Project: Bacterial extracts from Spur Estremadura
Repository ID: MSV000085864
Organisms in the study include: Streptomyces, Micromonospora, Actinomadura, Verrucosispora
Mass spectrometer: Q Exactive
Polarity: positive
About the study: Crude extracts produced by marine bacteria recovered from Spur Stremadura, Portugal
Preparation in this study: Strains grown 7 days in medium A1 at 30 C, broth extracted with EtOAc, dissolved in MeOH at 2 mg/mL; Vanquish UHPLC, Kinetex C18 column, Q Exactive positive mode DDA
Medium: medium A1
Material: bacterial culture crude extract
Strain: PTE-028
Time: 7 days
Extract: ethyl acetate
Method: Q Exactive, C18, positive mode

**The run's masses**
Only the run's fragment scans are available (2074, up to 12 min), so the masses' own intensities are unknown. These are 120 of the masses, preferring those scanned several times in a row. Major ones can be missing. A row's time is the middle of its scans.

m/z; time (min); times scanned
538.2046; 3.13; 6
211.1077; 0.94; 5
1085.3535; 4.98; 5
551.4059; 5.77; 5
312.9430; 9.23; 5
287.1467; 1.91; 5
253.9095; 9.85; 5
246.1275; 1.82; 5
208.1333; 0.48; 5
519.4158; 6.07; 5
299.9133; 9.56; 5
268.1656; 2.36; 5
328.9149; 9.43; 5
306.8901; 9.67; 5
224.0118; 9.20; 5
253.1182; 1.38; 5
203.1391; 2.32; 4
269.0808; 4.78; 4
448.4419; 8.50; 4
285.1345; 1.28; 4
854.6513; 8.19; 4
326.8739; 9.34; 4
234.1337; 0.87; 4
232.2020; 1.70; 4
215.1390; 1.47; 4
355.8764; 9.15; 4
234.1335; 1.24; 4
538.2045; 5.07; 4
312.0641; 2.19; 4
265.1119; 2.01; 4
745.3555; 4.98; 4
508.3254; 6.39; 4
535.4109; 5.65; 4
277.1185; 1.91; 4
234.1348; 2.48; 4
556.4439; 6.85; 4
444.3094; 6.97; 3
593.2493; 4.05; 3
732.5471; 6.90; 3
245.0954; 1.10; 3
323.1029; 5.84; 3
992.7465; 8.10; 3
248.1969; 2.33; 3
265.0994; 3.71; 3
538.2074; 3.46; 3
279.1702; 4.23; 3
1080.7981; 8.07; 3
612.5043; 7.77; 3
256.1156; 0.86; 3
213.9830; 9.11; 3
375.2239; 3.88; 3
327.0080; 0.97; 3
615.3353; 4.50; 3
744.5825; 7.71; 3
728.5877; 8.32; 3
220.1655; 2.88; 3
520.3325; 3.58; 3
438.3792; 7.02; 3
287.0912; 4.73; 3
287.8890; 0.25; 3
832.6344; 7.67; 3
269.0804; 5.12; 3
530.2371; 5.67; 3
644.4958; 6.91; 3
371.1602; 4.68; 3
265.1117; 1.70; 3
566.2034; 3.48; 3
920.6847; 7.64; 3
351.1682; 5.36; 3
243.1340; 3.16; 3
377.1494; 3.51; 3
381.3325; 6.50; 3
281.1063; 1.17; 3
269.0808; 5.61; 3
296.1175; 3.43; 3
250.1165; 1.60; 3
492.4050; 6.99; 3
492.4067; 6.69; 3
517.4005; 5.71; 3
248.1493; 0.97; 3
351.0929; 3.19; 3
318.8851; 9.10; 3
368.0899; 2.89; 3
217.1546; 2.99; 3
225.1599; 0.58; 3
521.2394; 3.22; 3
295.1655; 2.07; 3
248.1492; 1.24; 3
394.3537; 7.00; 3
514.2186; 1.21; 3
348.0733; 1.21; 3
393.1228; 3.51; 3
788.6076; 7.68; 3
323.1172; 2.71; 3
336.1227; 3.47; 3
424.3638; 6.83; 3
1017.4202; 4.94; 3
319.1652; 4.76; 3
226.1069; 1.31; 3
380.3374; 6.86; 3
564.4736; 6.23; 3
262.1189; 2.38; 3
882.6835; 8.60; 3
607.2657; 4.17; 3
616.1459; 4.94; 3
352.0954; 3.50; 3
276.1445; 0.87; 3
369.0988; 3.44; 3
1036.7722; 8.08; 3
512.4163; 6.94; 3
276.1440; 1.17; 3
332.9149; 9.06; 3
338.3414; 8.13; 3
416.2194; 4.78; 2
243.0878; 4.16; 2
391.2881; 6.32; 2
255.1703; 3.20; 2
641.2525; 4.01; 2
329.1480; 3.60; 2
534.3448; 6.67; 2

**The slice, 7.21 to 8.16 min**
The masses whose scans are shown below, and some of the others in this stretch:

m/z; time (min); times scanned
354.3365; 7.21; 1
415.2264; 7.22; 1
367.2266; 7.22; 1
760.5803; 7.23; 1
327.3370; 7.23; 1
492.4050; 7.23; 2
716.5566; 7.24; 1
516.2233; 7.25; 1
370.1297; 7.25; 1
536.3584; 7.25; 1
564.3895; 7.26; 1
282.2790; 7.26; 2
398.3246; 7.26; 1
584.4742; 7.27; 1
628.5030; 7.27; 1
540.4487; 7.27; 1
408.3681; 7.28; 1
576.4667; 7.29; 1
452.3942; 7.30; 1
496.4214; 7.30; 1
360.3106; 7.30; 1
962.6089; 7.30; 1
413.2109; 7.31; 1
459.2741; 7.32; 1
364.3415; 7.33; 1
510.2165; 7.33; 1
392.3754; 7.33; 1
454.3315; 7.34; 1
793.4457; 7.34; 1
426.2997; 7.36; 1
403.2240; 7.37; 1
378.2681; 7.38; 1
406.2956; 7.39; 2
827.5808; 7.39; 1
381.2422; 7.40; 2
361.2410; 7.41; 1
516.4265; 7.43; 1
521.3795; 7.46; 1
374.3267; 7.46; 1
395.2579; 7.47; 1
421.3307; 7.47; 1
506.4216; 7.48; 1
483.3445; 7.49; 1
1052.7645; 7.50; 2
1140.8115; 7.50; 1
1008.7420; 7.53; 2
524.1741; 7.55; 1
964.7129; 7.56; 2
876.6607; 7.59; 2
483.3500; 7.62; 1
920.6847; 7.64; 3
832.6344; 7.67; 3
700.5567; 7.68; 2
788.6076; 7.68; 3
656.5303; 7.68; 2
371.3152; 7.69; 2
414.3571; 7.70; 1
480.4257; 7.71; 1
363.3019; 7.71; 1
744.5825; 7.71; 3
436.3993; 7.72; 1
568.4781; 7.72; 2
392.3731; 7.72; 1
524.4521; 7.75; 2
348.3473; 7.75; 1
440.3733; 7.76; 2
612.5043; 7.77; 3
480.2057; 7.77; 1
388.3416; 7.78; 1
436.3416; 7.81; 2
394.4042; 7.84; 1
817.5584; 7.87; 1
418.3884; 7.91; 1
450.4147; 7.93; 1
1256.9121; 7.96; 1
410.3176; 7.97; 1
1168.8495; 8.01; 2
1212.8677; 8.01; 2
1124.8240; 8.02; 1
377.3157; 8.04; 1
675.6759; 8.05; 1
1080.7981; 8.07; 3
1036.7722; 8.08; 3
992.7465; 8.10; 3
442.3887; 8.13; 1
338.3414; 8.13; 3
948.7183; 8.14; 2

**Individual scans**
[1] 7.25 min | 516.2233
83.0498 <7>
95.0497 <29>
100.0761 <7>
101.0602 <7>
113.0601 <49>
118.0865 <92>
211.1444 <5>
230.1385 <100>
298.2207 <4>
Tentatively Actinoflavoside, CC(O)C(C)C(=O)NC1CC(Oc2cc(CO)c3c(c2O)OC(c2ccccc2)CC3=O)OC(C)C1O or a related isomer (C27H33NO9, [M+H]+).
Annotated peaks:
230.1385 C11H20NO4+
118.0865 C5H12NO2+
113.0601 C6H9O2+
101.0602 C5H9O2+
100.0761 C5H10NO+
95.0497 C6H7O+
83.0498 C5H7O+
Possible structures for C27H33NO9 [M+H]+ (probability):
Actinoflavoside, CC(O)C(C)C(=O)NC1CC(Oc2cc(CO)c3c(c2O)OC(c2ccccc2)CC3=O)OC(C)C1O 0.25
other 0.75

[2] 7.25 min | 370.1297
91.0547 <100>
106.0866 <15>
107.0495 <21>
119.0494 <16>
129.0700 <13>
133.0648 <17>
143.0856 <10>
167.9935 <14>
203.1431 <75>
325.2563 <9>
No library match. Candidate ion formulas, none certain: C20H20NO6+, score 0.39. By mass alone: 143.0856 C11H11+, 129.0700 C10H9+, 107.0495 C7H7O+, 106.0866 C4H12NO2+, 91.0547 C7H7+. Possible markers: 91.0547 (benzyl or tropylium).

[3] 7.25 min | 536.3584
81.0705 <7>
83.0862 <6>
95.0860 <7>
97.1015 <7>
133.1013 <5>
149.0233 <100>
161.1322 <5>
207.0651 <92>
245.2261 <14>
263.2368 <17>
C30H50NO7+; most likely C30H46O7 as [M+NH4]+. No structure assigned.
Annotated peaks:
263.2368 C18H31O+
245.2261 C18H29+
207.0651 C11H11O4+
161.1322 C12H17+
149.0233 C8H5O3+
133.1013 C10H13+
97.1015 C7H13+
95.0860 C7H11+
83.0862 C6H11+
81.0705 C6H9+

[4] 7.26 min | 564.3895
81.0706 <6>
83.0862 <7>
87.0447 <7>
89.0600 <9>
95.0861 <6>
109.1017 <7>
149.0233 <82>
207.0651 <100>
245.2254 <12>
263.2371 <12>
Best ion formula, uncertain: C32H54NO7+.
Annotated peaks:
263.2371 C18H31O+
245.2254 C18H29+
207.0651 C11H11O4+
149.0233 C8H5O3+
109.1017 C8H13+
95.0861 C7H11+
87.0447 C4H7O2+
83.0862 C6H11+
81.0706 C6H9+

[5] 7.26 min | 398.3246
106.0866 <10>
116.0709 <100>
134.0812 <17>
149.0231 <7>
The ion is C23H44NO4+.
Annotated peaks:
134.0812 C5H12NO3+
116.0709 C5H10NO2+
106.0866 C4H12NO2+

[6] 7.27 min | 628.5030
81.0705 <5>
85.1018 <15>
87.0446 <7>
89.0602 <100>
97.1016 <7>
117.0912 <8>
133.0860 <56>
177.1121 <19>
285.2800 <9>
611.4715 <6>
Tentatively CCCCCCCCCCCCCCOCCOCCOCCOCCOCCOCCOCCOCCOCCO or a related isomer (C32H66O10, [M+NH4]+).
Annotated peaks:
611.4715 C32H67O10+
285.2800 C18H37O2+
177.1121 C8H17O4+
133.0860 C6H13O3+
117.0912 C6H13O2+
97.1016 C7H13+
89.0602 C4H9O2+
87.0446 C4H7O2+
85.1018 C6H13+
81.0705 C6H9+

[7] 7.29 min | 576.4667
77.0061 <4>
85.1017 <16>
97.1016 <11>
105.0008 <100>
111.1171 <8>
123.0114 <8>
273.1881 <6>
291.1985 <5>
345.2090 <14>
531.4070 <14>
C32H66NO5S+; most likely C32H62O5S as [M+NH4]+. No structure assigned.
Annotated peaks:
531.4070 C30H59O5S+
291.1985 C15H31O3S+
273.1881 C15H29O2S+
123.0114 C3H7O3S+
111.1171 C8H15+
105.0008 C3H5O2S+
97.1016 C7H13+
85.1017 C6H13+
77.0061 C2H5OS+

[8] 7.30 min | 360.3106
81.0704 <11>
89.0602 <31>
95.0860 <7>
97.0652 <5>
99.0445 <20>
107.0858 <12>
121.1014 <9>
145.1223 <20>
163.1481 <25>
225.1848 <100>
Best ion formula, uncertain: C20H42NO4+.
Annotated peaks:
163.1481 C12H19+
145.1223 C8H17O2+
121.1014 C9H13+
107.0858 C8H11+
99.0445 C5H7O2+
97.0652 C6H9O+
95.0860 C7H11+
81.0704 C6H9+

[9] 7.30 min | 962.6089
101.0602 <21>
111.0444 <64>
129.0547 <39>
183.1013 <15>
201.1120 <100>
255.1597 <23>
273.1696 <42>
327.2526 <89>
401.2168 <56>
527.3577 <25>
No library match. Formula: undetermined. By mass alone: 111.0444 C6H7O2+, 101.0602 C5H9O2+.

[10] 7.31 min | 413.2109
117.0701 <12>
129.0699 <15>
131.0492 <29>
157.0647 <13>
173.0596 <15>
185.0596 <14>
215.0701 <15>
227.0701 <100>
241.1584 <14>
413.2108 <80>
Best ion formula, uncertain: C28H29O3+.
Annotated peaks:
413.2108 precursor
241.1584 C17H21O+
227.0701 C14H11O3+
215.0701 C13H11O3+
185.0596 C12H9O2+
173.0596 C11H9O2+
157.0647 C11H9O+
131.0492 C9H7O+
129.0699 C10H9+
117.0701 C9H9+

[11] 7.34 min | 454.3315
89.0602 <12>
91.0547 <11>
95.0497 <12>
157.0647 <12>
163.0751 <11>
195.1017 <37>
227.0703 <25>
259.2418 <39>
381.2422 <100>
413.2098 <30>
Best ion formula, uncertain: C29H44NO3+.
Annotated peaks:
381.2422 C25H33O3+
259.2418 C19H31+
227.0703 C14H11O3+
195.1017 C11H15O3+
163.0751 C10H11O2+
157.0647 C11H9O+
95.0497 C6H7O+
91.0547 C7H7+

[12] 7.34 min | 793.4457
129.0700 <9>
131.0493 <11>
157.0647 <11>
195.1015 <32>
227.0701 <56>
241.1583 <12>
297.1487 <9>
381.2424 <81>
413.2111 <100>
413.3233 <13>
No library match. Formula: undetermined. By mass alone: 129.0700 C10H9+.

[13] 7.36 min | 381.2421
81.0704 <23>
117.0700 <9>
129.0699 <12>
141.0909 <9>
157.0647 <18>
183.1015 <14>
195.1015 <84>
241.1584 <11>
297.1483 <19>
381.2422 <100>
Best ion formula, uncertain: C25H33O3+.
Annotated peaks:
381.2422 precursor
297.1483 C19H21O3+
241.1584 C17H21O+
195.1015 C11H15O3+
183.1015 C10H15O3+
157.0647 C11H9O+
141.0909 C8H13O2+
129.0699 C10H9+
117.0700 C9H9+
81.0704 C6H9+

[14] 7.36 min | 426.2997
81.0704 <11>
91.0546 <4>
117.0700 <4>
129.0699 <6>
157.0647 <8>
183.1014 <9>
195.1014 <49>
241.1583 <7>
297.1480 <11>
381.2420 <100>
The ion is C27H40NO3+.
Annotated peaks:
381.2420 C25H33O3+
297.1480 C19H21O3+
241.1583 C17H21O+
195.1014 C11H15O3+
183.1014 C10H15O3+
157.0647 C11H9O+
129.0699 C10H9+
117.0700 C9H9+
91.0546 C7H7+
81.0704 C6H9+

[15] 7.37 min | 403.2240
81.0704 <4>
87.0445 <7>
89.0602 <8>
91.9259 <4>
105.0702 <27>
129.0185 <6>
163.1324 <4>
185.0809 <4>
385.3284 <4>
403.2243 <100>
Best ion formula, uncertain: C25H32NaO3+. This ion alone may not settle the call.
Annotated peaks:
403.2243 precursor
163.1324 C8H19O3+
105.0702 C8H9+
87.0445 C4H7O2+
81.0704 C6H9+

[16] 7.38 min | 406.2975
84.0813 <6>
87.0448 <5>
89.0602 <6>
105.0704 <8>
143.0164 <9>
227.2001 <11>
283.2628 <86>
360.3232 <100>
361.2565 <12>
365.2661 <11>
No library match. Candidate ion formulas, none certain: C21H44NO4S+, score 0.42. By mass alone: 105.0704 C8H9+, 89.0602 C4H9O2+, 87.0448 C4H7O2+, 84.0813 C5H10N+.

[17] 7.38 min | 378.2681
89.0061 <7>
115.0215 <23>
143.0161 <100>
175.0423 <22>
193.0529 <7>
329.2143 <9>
[M+NH4]+ of C19H36O4S; probably methyl 3-(3-dodecoxy-3-oxopropyl)sulfanylpropanoate, CCCCCCCCCCCCOC(=O)CCSCCC(=O)OC or a near isomer.
Annotated peaks:
329.2143 C18H33O3S+
193.0529 C7H13O4S+
175.0423 C7H11O3S+
143.0161 C6H7O2S+
115.0215 C5H7OS+
89.0061 C3H5OS+

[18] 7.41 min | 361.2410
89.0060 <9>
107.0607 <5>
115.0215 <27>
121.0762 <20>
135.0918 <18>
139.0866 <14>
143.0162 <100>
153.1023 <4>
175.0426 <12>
Comes out with scan 17, and the two masses fit one molecule, C19H36O4S, as [M+NH4]+ there and [M+H]+ here. That would make the ion C19H37O4S+.
Annotated peaks:
175.0426 C7H11O3S+
143.0162 C6H7O2S+
115.0215 C5H7OS+
89.0060 C3H5OS+
Possible structures for C19H36O4S [M+H]+ (probability):
methyl 3-(3-dodecoxy-3-oxopropyl)sulfanylpropanoate, CCCCCCCCCCCCOC(=O)CCSCCC(=O)OC 0.51
3-(3-oxo-3-tridecoxypropyl)sulfanylpropanoic acid, CCCCCCCCCCCCCOC(=O)CCSCCC(=O)O 0.04
other 0.45

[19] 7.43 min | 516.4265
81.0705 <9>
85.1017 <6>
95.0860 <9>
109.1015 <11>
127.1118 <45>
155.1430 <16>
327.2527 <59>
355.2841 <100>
C29H58NO6+; most likely C29H54O6 as [M+NH4]+. No structure assigned. Likely class: Glycerolipids.
Annotated peaks:
355.2841 C21H39O4+
327.2527 C19H35O4+
155.1430 C10H19O+
127.1118 C8H15O+
109.1015 C8H13+
95.0860 C7H11+
85.1017 C6H13+
81.0705 C6H9+

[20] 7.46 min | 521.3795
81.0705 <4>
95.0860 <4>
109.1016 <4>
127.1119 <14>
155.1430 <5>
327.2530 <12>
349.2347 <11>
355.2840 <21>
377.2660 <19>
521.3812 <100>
C29H54NaO6+; most likely C29H54O6 as [M+Na]+. No structure assigned.
Annotated peaks:
521.3812 precursor
377.2660 C21H38NaO4+
349.2347 C19H34NaO4+
327.2530 C19H35O4+
155.1430 C10H19O+
127.1119 C8H15O+
109.1016 C8H13+
95.0860 C7H11+
81.0705 C6H9+

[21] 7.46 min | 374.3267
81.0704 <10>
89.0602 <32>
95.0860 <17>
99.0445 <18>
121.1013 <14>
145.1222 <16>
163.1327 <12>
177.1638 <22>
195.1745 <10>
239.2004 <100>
Best ion formula, uncertain: C21H44NO4+.
Annotated peaks:
195.1745 C13H23O+
177.1638 C13H21+
163.1327 C8H19O3+
145.1222 C8H17O2+
121.1013 C9H13+
99.0445 C5H7O2+
95.0860 C7H11+
81.0704 C6H9+

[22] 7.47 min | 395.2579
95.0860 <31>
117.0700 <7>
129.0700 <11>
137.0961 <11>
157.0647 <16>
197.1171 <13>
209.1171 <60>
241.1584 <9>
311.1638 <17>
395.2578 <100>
Best ion formula, uncertain: C26H35O3+.
Annotated peaks:
395.2578 precursor
311.1638 C20H23O3+
241.1584 C17H21O+
209.1171 C12H17O3+
197.1171 C11H17O3+
157.0647 C11H9O+
137.0961 C9H13O+
129.0700 C10H9+
117.0700 C9H9+
95.0860 C7H11+

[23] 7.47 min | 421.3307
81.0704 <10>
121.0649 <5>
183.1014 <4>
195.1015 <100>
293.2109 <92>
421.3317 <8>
Best ion formula, uncertain: C26H45O4+.
Annotated peaks:
421.3317 precursor
293.2109 C18H29O3+
195.1015 C11H15O3+
183.1014 C10H15O3+
121.0649 C8H9O+
81.0704 C6H9+

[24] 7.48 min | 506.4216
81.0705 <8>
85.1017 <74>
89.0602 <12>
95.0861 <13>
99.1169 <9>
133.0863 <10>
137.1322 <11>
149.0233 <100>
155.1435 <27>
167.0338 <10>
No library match. Formula: undetermined. By mass alone: 155.1435 C10H19O+, 137.1322 C10H17+, 133.0863 C6H13O3+, 99.1169 C7H15+, 95.0861 C7H11+, 89.0602 C4H9O2+, 85.1017 C6H13+, 81.0705 C6H9+.

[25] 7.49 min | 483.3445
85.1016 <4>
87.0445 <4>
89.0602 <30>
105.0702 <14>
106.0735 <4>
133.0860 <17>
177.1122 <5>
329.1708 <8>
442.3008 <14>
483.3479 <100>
C29H48NaO4+; most likely C29H48O4 as [M+Na]+. No structure assigned. This ion alone may not settle the call.
Annotated peaks:
483.3479 precursor
329.1708 C18H26NaO4+
105.0702 C8H9+
87.0445 C4H7O2+
85.1016 C6H13+

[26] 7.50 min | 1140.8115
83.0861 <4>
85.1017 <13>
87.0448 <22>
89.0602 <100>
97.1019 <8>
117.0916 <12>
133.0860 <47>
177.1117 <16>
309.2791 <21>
Tentatively Polyethylene glycol cetyl ether, CCCCCCCCCCCCCCCCOCCOCCOCCOCCOCCOCCOCCOCCOCCOCCOCCOCCOCCOCCOCCOCCOCCOCCOCCOCCO or a related isomer (C56H114O21, [M+NH4]+).
Annotated peaks:
309.2791 C20H37O2+
177.1117 C8H17O4+
133.0860 C6H13O3+
117.0916 C6H13O2+
97.1019 C7H13+
89.0602 C4H9O2+
87.0448 C4H7O2+
85.1017 C6H13+
83.0861 C6H11+
Possible structures for C56H114O21 [M+NH4]+ (probability):
Polyethylene glycol cetyl ether, CCCCCCCCCCCCCCCCOCCOCCOCCOCCOCCOCCOCCOCCOCCOCCOCCOCCOCCOCCOCCOCCOCCOCCOCCOCCO 0.37
other 0.63

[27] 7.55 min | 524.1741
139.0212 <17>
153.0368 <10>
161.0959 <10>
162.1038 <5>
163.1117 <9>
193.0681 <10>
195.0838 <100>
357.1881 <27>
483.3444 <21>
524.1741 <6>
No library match. Candidate ion formulas, none certain: C28H30NO7S+, score 0.49.

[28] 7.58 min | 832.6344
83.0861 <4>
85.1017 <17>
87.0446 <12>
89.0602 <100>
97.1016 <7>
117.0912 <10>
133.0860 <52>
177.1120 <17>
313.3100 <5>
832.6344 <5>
Tentatively CCCCCCCCCCCCCCCCOCCOCCOCCOCCOCCOCCOCCOCCOCCOCCOCCOCCOCCO or a related isomer (C42H86O14, [M+NH4]+). Likely class: Organooxygen compounds.
Annotated peaks:
832.6344 precursor
313.3100 C20H41O2+
177.1120 C8H17O4+
133.0860 C6H13O3+
117.0912 C6H13O2+
97.1016 C7H13+
89.0602 C4H9O2+
87.0446 C4H7O2+
85.1017 C6H13+
83.0861 C6H11+

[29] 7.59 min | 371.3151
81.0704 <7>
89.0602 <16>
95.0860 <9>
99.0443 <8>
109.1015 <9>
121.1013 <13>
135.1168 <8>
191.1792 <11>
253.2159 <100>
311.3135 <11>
Best ion formula, uncertain: C22H43O4+.
Annotated peaks:
253.2159 C16H29O2+
191.1792 C14H23+
135.1168 C10H15+
121.1013 C9H13+
109.1015 C8H13+
99.0443 C5H7O2+
95.0860 C7H11+
81.0704 C6H9+

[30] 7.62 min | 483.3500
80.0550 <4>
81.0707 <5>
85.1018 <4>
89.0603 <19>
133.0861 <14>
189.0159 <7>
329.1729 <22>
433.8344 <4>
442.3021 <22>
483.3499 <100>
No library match. Formula: undetermined. By mass alone: 133.0861 C6H13O3+, 89.0603 C4H9O2+, 85.1018 C6H13+, 81.0707 C6H9+. Possible markers: 133.0861 (polyethylene glycol unit), 89.0603 (polyethylene glycol unit).

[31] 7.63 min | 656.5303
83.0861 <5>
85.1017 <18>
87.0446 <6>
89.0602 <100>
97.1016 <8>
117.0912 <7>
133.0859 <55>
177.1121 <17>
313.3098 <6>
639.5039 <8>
Tentatively CCCCCCCCCCCCCCCCOCCOCCOCCOCCOCCOCCOCCOCCOCCO or a related isomer (C34H70O10, [M+NH4]+). Likely class: Organooxygen compounds.
Annotated peaks:
639.5039 C34H71O10+
313.3098 C20H41O2+
117.0912 C6H13O2+
97.1016 C7H13+
87.0446 C4H7O2+
85.1017 C6H13+
83.0861 C6H11+

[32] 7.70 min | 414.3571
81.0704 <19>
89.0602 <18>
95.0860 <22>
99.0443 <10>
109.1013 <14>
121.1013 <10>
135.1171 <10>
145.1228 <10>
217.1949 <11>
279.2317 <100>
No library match. Candidate ion formulas, none certain: C24H48NO4+, score 0.56. If C24H48NO4+: assigned ions: 217.1949 C16H25+, 145.1228 C8H17O2+, 135.1171 C10H15+, 121.1013 C9H13+, 109.1013 C8H13+, 99.0443 C5H7O2+, 95.0860 C7H11+, 81.0704 C6H9+.

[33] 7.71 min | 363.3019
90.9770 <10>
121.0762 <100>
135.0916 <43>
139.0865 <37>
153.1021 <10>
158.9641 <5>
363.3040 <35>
C22H39N2O2+; most likely C22H38N2O2 as [M+H]+. No structure assigned.
Annotated peaks:
363.3040 precursor
153.1021 C8H13N2O+
139.0865 C7H11N2O+
135.0916 C8H11N2+
121.0762 C7H9N2+

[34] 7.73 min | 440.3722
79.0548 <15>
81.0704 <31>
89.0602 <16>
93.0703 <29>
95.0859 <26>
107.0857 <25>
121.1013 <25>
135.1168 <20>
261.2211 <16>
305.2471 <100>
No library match. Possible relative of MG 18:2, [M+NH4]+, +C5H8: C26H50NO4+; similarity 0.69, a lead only. Candidate ion formulas, none certain: C26H50NO4+, score 0.45. By mass alone: 135.1168 C10H15+, 121.1013 C9H13+, 107.0857 C8H11+, 95.0859 C7H11+, 93.0703 C7H9+, 89.0602 C4H9O2+, 81.0704 C6H9+, 79.0548 C6H7+. Possible markers: 89.0602 (polyethylene glycol unit).

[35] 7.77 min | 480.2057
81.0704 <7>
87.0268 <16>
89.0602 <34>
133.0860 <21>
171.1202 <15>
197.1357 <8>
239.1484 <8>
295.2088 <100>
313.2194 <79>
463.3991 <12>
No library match. Candidate ion formulas, none certain: C24H34NO7S+, score 0.51. If C24H34NO7S+: fragment formulas: 295.2088 C18H31OS+, 239.1484 C10H23O6+, 197.1357 C12H21S+, 171.1202 C10H19S+, 87.0268 C4H7S+, 81.0704 C6H9+.

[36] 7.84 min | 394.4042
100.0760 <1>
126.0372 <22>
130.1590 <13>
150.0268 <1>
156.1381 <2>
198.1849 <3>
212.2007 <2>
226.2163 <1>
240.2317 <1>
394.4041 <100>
Best ion formula, uncertain: C26H52NO+.

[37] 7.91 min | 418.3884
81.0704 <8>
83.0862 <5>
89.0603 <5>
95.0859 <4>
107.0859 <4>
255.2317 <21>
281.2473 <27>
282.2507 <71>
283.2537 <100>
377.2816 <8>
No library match. Formula: undetermined. By mass alone: 89.0603 C4H9O2+, 83.0862 C6H11+, 81.0704 C6H9+.

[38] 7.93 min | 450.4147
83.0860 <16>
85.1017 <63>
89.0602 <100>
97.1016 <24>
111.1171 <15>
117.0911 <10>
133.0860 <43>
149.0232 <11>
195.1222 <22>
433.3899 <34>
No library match. Formula: undetermined. Losses from the precursor: NH3 to 433.3899. By mass alone: 111.1171 C8H15+, 97.1016 C7H13+, 89.0602 C4H9O2+, 85.1017 C6H13+, 83.0860 C6H11+. Possible markers: 89.0602 (polyethylene glycol unit).

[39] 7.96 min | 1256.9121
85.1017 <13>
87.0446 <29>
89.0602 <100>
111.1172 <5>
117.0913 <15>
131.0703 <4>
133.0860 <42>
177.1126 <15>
C62H130NO23+; most likely C62H126O23 as [M+NH4]+. No structure assigned.
Annotated peaks:
177.1126 C8H17O4+
133.0860 C6H13O3+
131.0703 C6H11O3+
117.0913 C6H13O2+
111.1172 C8H15+
89.0602 C4H9O2+
87.0446 C4H7O2+
85.1017 C6H13+
Possible structures for C62H126O23 [M+NH4]+ (probability):
CCCCCCCCCCCCCCCCCCOCCOCCOCCOCCOCCOCCOCCOCCOCCOCCOCCOCCOCCOCCOCCOCCOCCOCCOCCOCCOCCOCCO 0.41
other 0.59

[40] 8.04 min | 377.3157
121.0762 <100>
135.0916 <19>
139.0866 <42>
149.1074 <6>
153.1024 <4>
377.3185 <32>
C23H41N2O2+; most likely C23H40N2O2 as [M+H]+. No structure assigned.
Annotated peaks:
377.3185 precursor
153.1024 C8H13N2O+
149.1074 C9H13N2+
139.0866 C7H11N2O+
135.0916 C8H11N2+
121.0762 C7H9N2+
Possible structures for C23H40N2O2 [M+H]+ (probability):
CCCCCCCCCCCCCCCC(=O)OCc1cnc(C)c(C)n1 (in silico) 0.09
CCCCCCCCCCCCCCCC(=O)OCc1cnc(C)nc1C (in silico) 0.04
other 0.87

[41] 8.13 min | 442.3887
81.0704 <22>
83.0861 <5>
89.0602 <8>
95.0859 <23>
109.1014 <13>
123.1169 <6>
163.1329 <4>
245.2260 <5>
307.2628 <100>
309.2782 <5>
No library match. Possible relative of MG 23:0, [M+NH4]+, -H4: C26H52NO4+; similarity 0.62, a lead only. Candidate ion formulas, none certain: C26H52NO4+, score 0.39. By mass alone: 123.1169 C9H15+, 109.1014 C8H13+, 95.0859 C7H11+, 89.0602 C4H9O2+, 83.0861 C6H11+, 81.0704 C6H9+.

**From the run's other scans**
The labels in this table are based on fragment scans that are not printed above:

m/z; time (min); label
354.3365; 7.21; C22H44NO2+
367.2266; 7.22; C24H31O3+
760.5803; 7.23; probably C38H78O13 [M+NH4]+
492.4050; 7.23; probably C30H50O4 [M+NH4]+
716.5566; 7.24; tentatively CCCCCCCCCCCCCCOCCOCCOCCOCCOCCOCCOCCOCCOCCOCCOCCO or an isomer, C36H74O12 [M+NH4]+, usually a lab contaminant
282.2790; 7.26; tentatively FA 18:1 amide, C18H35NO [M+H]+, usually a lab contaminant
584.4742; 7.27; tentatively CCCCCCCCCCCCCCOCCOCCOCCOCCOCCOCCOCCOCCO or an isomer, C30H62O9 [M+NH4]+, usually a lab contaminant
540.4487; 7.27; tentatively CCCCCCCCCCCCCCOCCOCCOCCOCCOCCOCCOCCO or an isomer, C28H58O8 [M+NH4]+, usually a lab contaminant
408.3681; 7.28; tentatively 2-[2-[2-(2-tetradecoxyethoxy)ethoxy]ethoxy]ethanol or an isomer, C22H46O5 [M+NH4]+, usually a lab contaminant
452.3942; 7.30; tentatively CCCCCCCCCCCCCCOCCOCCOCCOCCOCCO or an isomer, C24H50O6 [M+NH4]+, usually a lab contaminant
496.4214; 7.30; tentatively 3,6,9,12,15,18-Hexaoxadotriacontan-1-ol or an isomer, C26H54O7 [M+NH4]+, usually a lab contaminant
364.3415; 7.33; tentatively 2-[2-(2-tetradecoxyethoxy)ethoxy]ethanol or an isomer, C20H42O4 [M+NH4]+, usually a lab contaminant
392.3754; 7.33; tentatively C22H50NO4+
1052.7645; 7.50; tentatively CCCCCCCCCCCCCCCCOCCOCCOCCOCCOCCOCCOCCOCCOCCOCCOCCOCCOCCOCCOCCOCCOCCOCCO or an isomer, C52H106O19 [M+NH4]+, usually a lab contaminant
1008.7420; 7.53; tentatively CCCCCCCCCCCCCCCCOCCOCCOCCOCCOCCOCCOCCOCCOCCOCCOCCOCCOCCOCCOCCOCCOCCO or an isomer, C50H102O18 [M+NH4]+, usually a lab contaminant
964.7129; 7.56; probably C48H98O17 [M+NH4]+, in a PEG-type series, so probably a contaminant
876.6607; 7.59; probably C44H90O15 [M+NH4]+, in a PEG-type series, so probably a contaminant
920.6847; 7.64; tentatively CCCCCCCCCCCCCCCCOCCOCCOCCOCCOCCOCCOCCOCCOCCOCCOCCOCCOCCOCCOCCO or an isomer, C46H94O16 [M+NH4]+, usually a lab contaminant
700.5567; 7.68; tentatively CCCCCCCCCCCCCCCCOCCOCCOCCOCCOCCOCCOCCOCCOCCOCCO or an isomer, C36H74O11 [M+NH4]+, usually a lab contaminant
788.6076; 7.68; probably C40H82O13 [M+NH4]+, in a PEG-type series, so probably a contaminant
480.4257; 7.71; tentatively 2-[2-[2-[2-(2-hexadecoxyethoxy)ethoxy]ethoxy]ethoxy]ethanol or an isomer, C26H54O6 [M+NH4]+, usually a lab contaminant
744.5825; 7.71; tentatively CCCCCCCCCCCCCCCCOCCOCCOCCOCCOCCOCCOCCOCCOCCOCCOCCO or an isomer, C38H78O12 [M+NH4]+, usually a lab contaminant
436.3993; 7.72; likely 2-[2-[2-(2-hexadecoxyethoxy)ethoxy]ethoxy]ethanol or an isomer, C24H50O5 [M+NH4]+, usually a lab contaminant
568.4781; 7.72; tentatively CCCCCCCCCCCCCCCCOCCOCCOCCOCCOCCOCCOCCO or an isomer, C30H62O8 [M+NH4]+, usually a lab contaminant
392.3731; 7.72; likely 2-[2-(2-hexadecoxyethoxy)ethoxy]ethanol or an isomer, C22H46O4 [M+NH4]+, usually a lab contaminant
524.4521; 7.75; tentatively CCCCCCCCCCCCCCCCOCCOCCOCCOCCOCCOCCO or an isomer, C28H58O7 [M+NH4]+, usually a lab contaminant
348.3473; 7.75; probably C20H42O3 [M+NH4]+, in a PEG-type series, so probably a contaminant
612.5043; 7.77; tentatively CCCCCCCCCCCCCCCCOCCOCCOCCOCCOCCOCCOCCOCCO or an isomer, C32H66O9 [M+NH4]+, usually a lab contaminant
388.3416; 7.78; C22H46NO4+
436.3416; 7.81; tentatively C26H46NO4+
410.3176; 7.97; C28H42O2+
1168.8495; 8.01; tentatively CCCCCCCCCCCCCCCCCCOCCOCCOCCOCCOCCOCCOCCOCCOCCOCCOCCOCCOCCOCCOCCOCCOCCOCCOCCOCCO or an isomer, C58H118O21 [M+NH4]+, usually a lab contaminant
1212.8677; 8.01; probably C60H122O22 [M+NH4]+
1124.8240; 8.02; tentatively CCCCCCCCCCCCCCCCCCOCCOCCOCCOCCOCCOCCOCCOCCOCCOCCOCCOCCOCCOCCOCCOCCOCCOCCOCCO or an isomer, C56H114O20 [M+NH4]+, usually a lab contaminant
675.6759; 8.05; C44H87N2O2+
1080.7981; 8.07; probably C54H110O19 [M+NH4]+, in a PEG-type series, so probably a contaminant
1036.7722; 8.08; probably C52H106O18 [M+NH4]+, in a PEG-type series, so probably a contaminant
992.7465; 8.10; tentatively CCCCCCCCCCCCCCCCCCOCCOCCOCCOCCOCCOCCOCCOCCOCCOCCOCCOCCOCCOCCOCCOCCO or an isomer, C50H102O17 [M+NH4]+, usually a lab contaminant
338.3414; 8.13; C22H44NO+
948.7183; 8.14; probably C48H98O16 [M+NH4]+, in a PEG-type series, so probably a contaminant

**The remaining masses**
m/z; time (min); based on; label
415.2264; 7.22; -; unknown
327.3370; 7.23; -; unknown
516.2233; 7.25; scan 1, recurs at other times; tentatively Actinoflavoside or an isomer, C27H33NO9 [M+H]+ (perhaps background, or a peak's tail)
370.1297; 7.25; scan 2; unknown
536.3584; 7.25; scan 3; probably C30H46O7 [M+NH4]+
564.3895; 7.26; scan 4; tentatively C32H54NO7+
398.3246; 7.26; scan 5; C23H44NO4+
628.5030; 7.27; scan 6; tentatively CCCCCCCCCCCCCCOCCOCCOCCOCCOCCOCCOCCOCCOCCO or an isomer, C32H66O10 [M+NH4]+, usually a lab contaminant
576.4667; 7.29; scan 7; probably C32H62O5S [M+NH4]+
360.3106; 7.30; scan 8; tentatively C20H42NO4+
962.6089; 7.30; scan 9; unknown
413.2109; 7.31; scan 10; tentatively C28H29O3+
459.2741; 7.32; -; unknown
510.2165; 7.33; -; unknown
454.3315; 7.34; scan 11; tentatively C29H44NO3+
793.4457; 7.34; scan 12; unknown
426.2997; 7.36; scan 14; C27H40NO3+
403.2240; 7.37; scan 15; tentatively C25H32NaO3+
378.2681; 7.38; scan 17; likely methyl 3-(3-dodecoxy-3-oxopropyl)sulfanylpropanoate or an isomer, C19H36O4S [M+NH4]+, usually a lab contaminant
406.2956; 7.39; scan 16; unknown
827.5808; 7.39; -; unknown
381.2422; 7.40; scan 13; tentatively C25H33O3+
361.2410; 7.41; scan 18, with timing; probably [M+H]+ of the molecule that gives 378.2681 (C19H36O4S), usually a lab contaminant
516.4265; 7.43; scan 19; probably C29H54O6 [M+NH4]+
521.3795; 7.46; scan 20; probably C29H54O6 [M+Na]+
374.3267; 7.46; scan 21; tentatively C21H44NO4+
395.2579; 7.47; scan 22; tentatively C26H35O3+
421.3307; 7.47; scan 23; tentatively C26H45O4+
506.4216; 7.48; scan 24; unknown
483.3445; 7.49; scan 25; probably C29H48O4 [M+Na]+
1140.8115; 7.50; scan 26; tentatively Polyethylene glycol cetyl ether or an isomer, C56H114O21 [M+NH4]+, usually a lab contaminant
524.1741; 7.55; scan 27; unknown
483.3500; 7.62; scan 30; unknown
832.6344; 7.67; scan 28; tentatively CCCCCCCCCCCCCCCCOCCOCCOCCOCCOCCOCCOCCOCCOCCOCCOCCOCCOCCO or an isomer, C42H86O14 [M+NH4]+, usually a lab contaminant
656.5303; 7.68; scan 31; tentatively CCCCCCCCCCCCCCCCOCCOCCOCCOCCOCCOCCOCCOCCOCCO or an isomer, C34H70O10 [M+NH4]+, usually a lab contaminant
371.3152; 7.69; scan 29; tentatively C22H43O4+
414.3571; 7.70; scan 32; unknown
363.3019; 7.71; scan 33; probably C22H38N2O2 [M+H]+
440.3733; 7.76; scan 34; unknown
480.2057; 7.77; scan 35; unknown
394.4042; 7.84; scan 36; tentatively C26H52NO+
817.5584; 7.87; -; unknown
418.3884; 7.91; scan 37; unknown
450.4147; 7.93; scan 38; unknown
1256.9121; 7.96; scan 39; probably C62H126O23 [M+NH4]+
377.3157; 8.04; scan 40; probably C23H40N2O2 [M+H]+
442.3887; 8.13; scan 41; unknown

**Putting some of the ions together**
- At 7.38 min, 2 masses probably come from one molecule, likely methyl 3-(3-dodecoxy-3-oxopropyl)sulfanylpropanoate or an isomer (C19H36O4S), usually a lab contaminant: 378.2681 [M+NH4]+ and 361.2410 [M+H]+.